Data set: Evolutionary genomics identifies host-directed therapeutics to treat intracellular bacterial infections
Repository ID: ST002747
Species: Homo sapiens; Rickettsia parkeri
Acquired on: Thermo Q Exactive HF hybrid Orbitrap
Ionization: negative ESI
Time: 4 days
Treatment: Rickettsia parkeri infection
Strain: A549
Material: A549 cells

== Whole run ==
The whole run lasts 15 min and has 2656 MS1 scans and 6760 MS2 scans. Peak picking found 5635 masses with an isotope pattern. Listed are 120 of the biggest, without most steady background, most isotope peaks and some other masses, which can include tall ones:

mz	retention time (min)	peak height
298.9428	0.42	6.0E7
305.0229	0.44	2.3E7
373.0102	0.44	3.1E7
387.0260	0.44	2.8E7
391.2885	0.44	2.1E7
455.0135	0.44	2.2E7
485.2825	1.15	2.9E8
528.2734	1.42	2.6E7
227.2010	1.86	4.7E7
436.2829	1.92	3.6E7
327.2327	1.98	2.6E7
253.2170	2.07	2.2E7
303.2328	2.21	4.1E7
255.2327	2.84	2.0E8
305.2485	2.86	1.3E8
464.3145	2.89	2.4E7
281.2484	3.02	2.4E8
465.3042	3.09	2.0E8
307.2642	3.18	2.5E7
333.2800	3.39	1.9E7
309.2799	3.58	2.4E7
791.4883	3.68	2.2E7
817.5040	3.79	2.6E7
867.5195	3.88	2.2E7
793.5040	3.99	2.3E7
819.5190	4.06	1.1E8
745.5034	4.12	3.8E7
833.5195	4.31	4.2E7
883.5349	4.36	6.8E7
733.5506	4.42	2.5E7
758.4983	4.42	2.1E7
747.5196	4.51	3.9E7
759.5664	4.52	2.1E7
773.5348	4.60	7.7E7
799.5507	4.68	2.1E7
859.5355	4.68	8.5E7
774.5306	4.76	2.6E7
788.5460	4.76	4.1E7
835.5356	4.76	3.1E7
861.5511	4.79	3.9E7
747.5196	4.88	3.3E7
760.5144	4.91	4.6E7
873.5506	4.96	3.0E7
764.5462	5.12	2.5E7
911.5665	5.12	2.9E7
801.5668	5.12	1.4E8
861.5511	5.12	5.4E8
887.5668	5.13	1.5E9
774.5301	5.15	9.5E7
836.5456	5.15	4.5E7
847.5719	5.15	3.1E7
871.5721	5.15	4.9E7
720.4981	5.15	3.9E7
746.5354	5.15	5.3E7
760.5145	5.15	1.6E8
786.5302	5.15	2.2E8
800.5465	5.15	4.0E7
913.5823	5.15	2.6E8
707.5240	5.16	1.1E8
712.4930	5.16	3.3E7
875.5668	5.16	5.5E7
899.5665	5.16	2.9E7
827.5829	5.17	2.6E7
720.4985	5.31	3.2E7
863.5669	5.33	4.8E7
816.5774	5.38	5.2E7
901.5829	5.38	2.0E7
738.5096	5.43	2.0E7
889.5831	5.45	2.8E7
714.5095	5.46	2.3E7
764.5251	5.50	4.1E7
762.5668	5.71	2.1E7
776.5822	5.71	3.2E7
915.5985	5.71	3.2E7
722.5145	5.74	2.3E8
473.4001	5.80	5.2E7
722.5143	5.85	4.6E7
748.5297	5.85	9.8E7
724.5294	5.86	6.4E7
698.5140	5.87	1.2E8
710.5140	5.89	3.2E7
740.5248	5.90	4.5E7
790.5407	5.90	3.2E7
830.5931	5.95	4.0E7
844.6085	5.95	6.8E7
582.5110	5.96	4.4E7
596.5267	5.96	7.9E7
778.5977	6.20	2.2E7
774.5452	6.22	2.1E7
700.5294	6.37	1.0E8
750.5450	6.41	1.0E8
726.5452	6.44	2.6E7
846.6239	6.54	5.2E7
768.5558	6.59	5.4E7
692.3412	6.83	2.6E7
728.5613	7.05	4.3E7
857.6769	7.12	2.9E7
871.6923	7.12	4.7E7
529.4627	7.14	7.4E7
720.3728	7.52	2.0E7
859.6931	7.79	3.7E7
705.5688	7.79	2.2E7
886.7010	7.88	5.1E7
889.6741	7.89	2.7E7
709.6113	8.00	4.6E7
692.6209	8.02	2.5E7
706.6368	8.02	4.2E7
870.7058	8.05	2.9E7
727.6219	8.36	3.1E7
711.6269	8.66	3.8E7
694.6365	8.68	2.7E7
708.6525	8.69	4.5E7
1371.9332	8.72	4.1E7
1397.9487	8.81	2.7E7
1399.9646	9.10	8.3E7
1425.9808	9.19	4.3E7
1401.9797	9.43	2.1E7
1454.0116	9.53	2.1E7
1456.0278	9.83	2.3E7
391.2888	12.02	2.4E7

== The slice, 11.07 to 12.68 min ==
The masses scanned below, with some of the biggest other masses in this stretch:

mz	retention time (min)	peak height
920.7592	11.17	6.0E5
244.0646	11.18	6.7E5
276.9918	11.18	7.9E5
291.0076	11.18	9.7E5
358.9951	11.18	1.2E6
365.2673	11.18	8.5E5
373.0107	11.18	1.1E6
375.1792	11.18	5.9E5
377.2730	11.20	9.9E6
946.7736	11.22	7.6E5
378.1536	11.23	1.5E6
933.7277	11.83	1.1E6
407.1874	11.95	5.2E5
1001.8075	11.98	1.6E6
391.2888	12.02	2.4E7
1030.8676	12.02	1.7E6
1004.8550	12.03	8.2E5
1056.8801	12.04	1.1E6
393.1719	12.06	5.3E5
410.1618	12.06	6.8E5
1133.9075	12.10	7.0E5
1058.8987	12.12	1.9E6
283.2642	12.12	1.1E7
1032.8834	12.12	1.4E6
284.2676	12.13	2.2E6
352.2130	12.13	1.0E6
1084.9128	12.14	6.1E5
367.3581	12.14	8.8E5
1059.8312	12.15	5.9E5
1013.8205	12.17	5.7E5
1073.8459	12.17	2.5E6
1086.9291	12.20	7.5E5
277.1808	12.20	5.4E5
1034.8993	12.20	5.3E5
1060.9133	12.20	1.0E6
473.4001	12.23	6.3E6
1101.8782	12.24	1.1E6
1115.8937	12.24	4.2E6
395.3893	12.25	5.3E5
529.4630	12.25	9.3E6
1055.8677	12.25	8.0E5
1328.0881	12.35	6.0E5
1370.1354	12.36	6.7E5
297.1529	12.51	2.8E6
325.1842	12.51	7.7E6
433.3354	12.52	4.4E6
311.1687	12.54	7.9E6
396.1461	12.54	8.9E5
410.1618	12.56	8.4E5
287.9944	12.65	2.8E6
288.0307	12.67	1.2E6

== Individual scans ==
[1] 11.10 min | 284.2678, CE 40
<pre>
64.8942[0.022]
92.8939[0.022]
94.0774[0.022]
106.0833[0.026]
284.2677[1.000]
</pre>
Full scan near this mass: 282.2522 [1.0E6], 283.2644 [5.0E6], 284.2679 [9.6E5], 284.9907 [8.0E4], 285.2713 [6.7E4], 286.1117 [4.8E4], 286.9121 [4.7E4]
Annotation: Ion formula C18H35O2-; adduct and structure open. What was isolated is the M+1 isotope of that ion.

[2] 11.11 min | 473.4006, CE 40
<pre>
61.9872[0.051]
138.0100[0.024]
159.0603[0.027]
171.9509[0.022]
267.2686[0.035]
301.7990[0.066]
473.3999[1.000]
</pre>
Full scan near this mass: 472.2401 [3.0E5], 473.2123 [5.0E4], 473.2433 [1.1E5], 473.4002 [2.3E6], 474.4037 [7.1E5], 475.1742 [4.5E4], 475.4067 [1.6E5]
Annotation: Best ion formula, uncertain: C31H53O3-. A better scan would help confirm this.

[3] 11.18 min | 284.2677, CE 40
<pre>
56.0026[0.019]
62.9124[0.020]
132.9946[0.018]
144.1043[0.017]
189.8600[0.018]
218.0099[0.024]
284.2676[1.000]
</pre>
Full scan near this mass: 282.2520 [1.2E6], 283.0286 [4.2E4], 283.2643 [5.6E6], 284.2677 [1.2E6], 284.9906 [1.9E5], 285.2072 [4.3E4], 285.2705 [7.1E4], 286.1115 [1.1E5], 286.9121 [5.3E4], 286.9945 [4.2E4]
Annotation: Best ion formula, uncertain: C18H35O2-. What was isolated is the M+1 isotope of that ion.

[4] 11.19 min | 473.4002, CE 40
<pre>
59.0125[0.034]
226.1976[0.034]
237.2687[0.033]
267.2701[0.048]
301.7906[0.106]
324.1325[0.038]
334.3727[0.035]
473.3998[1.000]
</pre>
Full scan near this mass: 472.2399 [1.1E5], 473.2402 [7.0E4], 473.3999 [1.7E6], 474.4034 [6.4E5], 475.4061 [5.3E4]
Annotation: Best ion formula, uncertain: C31H53O3-. A better scan would help confirm this.

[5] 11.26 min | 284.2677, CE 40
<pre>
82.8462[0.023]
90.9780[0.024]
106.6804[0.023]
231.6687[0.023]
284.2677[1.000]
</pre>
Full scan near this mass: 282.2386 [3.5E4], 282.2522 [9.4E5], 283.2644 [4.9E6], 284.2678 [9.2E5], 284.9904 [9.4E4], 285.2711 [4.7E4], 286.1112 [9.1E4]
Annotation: Ion formula C18H35O2-; adduct and structure open. What was isolated is the M+1 isotope of that ion.

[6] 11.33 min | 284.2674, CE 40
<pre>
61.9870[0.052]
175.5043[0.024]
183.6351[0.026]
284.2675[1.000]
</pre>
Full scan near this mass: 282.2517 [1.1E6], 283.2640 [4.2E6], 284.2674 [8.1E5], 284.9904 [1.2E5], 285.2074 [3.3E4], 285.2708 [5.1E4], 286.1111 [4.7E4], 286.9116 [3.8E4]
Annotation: Best ion formula, uncertain: C18H35O2-. What was isolated is the M+1 isotope of that ion.

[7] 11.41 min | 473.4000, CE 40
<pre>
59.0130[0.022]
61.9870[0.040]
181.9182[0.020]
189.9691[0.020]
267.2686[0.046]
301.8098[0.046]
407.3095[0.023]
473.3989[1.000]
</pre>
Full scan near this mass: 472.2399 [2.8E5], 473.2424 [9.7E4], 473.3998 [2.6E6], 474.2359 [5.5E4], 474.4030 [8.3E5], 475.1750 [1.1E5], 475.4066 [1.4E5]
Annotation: Best ion formula, uncertain: C31H53O3-. A better scan would help confirm this.

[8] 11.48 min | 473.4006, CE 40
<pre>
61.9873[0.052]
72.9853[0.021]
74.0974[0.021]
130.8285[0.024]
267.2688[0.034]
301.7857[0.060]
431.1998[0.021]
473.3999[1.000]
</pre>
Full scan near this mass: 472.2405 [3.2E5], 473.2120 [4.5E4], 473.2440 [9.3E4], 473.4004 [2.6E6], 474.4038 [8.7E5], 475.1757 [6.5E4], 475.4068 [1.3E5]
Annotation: Best ion formula, uncertain: C31H53O3-. A better scan would help confirm this.

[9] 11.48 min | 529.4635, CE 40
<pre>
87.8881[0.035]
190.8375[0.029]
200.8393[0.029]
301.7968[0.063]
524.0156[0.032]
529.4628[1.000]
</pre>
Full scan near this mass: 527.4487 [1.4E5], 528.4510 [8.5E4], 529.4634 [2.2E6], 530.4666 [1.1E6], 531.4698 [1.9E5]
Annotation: Best ion formula, uncertain: C35H61O3-. A better scan would help confirm this.

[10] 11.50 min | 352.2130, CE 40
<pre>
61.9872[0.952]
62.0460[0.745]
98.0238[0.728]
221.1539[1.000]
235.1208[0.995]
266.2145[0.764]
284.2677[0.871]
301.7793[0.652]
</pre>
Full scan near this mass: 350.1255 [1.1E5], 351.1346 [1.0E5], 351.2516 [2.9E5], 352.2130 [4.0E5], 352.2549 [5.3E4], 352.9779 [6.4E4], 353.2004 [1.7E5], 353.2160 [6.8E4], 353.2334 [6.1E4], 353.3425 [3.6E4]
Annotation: Best ion formula, uncertain: C19H30NO5-. A better scan would help confirm this.

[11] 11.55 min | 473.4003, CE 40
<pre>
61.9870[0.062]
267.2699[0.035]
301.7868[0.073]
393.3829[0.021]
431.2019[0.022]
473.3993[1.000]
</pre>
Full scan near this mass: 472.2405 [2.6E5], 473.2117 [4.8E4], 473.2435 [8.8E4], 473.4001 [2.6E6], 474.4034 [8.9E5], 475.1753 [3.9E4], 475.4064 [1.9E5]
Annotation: Best ion formula, uncertain: C31H53O3-.

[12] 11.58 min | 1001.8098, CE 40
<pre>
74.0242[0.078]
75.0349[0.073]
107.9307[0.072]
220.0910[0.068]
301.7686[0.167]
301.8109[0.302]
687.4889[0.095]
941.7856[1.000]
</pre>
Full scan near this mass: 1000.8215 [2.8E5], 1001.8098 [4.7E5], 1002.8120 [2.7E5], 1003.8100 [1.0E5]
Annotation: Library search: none. Formula: undetermined. Mass differences fit C2H4O2 to 941.7856.

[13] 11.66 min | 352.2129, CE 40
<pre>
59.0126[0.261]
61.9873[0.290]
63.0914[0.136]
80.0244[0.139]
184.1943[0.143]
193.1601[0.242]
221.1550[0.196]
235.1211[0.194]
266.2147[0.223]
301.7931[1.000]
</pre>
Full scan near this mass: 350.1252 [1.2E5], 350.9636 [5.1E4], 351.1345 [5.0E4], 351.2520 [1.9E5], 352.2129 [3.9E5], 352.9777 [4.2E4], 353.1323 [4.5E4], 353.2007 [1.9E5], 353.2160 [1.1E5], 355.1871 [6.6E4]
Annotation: Best ion formula, uncertain: C19H30NO5-. A better scan would help confirm this. Some main peaks are unassigned, so the spectrum may be mixed.

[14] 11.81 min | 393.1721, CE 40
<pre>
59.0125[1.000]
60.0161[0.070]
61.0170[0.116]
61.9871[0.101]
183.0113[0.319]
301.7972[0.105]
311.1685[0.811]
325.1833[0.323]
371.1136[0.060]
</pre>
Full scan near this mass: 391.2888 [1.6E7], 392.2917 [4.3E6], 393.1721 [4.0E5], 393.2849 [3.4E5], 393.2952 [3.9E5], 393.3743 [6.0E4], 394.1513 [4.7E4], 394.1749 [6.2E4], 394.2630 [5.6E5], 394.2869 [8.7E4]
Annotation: Best ion formula, uncertain: C19H30NaO5S-. (p = 0.86) Likely class: Benzene and substituted derivatives. This ion alone may not settle the call. The spectrum may be mixed.
Fragment ions:
m/z 325.1833 C18H29O3S- (CHNaO2 lost)
m/z 311.1685 C17H27O3S- (C2H3NaO2 lost)
m/z 183.0113 C8H7O3S-

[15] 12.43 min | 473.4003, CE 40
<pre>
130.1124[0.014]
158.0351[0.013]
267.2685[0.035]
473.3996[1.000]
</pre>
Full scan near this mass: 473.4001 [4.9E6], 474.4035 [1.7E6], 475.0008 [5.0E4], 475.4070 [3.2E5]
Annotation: Ion formula C31H53O3-; adduct and structure open. (p = 0.93).
Chance of each structure for C31H54O3 [M-H]-:
octadecyl 2-[(4-hydroxyphenyl)methyl]-3,3-dimethylbutanoate, CCCCCCCCCCCCCCCCCCOC(=O)C(Cc1ccc(O)cc1)C(C)(C)C (0.24)
octadecyl 3-(2-butyl-4-hydroxyphenyl)propanoate, CCCCCCCCCCCCCCCCCCOC(=O)CCc1ccc(O)cc1CCCC (0.05)
octadecyl 3-(3-butyl-4-hydroxyphenyl)propanoate, CCCCCCCCCCCCCCCCCCOC(=O)CCc1ccc(O)c(CCCC)c1 (0.04)
octadecyl 3-(2-tert-butyl-4-hydroxyphenyl)propanoate, CCCCCCCCCCCCCCCCCCOC(=O)CCc1ccc(O)cc1C(C)(C)C (0.03)
something else (0.64)
Fragment ions:
m/z 473.3996 C31H53O3- (precursor)
m/z 267.2685 C18H35O-

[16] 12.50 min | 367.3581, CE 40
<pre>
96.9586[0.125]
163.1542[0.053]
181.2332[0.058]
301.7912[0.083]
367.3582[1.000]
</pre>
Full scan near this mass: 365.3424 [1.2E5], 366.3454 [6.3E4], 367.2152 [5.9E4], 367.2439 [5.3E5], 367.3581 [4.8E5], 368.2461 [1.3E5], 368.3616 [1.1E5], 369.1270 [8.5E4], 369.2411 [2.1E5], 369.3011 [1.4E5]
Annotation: Best ion formula, uncertain: C24H47O2-. The spectrum may be mixed.

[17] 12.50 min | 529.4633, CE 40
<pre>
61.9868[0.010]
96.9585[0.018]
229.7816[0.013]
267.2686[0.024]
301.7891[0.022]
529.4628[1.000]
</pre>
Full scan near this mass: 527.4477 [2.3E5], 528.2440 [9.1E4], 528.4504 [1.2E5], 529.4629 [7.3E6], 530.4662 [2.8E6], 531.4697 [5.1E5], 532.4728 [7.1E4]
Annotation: Ion formula C35H61O3-; adduct and structure open.

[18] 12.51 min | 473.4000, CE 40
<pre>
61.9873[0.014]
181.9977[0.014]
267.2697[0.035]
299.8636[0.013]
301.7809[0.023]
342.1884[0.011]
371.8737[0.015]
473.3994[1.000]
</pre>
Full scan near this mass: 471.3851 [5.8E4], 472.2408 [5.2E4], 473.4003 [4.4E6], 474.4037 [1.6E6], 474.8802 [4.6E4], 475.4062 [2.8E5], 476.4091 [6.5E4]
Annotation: Best ion formula, uncertain: C31H53O3-. A better scan would help confirm this.

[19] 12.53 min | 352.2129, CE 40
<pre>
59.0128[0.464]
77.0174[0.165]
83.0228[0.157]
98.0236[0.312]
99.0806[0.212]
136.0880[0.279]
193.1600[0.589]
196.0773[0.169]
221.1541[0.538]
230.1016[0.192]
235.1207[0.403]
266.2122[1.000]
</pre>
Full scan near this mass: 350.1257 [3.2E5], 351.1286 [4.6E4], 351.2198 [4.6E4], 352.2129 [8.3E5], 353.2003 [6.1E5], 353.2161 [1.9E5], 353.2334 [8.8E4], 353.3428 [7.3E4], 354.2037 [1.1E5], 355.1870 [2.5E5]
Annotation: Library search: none. Tentative formulas, best first: C19H30NO5- 0.64. If right, neutral C19H31NO5, [M-H]-. Assuming C19H30NO5-: fragments: 266.2122 C16H28NO2-, 221.1541 C14H21O2-, 193.1600 C13H21O-, 99.0806 C6H11O-, 98.0236 C4H4NO2-, 59.0128 C2H3O2-. Mass differences fit C3H2O3 to 266.2122.

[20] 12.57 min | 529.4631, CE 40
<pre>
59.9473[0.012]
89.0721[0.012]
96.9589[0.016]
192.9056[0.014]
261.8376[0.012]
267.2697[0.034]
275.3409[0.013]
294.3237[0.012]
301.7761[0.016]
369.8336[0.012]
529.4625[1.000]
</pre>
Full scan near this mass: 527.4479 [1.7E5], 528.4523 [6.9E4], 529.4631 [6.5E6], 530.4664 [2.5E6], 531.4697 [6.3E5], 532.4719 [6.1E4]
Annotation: Best ion formula, uncertain: C35H61O3-.

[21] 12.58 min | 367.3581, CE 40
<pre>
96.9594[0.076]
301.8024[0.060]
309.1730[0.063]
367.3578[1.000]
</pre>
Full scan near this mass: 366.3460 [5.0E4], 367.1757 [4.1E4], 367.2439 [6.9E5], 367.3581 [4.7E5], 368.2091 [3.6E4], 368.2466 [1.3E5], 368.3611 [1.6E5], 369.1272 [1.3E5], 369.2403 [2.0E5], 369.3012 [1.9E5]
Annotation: Best ion formula, uncertain: C24H47O2-. The spectrum may be mixed.

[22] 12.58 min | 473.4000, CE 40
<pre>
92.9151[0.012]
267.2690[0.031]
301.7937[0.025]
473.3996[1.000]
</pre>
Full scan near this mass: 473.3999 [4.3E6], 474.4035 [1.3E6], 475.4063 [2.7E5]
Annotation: Best ion formula, uncertain: C31H53O3-.

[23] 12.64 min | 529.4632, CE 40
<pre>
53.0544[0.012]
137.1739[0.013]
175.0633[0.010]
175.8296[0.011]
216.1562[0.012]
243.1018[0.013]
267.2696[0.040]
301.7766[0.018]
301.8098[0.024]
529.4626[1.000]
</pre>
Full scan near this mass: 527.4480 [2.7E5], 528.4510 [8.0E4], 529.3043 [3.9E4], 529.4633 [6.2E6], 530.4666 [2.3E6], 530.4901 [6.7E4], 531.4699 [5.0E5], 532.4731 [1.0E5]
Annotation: Best ion formula, uncertain: C35H61O3-.

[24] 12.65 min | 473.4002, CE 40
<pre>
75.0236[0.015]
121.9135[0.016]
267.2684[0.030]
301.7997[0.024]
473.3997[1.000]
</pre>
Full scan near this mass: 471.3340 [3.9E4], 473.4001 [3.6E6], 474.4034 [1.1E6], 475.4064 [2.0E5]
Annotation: Best ion formula, uncertain: C31H53O3-. (p = 0.90).
Chance of each structure for C31H54O3 [M-H]-:
octadecyl 2-[(4-hydroxyphenyl)methyl]-3,3-dimethylbutanoate, CCCCCCCCCCCCCCCCCCOC(=O)C(Cc1ccc(O)cc1)C(C)(C)C (0.13)
octadecyl 3-(2-butyl-4-hydroxyphenyl)propanoate, CCCCCCCCCCCCCCCCCCOC(=O)CCc1ccc(O)cc1CCCC (0.04)
octadecyl 3-(3-butyl-4-hydroxyphenyl)propanoate, CCCCCCCCCCCCCCCCCCOC(=O)CCc1ccc(O)c(CCCC)c1 (0.04)
something else (0.79)
Fragment ions:
m/z 473.3997 C31H53O3- (precursor)
m/z 267.2684 C18H35O-

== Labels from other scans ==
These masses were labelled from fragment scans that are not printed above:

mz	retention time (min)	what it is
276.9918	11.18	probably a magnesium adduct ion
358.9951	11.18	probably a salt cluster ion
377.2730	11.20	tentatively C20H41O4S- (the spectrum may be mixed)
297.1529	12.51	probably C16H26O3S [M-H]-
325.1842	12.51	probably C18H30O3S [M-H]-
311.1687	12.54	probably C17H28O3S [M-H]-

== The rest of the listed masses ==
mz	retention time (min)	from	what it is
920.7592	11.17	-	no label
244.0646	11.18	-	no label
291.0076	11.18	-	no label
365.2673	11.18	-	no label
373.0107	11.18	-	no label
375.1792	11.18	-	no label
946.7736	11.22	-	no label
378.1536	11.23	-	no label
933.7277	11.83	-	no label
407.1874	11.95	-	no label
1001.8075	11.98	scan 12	no label
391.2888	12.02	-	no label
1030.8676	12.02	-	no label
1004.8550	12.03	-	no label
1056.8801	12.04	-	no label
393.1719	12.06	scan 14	tentatively C19H30NaO5S- (the spectrum may be mixed)
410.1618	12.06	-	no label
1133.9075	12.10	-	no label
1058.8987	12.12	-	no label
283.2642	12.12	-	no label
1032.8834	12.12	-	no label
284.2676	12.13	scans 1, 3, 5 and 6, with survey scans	probably an isotope peak of 283.2642
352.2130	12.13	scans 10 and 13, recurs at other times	tentatively C19H30NO5- (perhaps background, or a peak's tail)
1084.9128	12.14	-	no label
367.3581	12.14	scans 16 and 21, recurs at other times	tentatively C24H47O2- (the spectrum may be mixed) (perhaps background, or a peak's tail)
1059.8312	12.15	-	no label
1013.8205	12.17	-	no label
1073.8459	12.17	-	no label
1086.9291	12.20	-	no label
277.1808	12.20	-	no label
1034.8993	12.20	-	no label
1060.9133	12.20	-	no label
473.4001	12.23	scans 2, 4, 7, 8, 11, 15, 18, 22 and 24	tentatively C31H53O3-
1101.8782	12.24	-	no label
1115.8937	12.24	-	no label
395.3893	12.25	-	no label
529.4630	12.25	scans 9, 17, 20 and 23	tentatively C35H61O3-
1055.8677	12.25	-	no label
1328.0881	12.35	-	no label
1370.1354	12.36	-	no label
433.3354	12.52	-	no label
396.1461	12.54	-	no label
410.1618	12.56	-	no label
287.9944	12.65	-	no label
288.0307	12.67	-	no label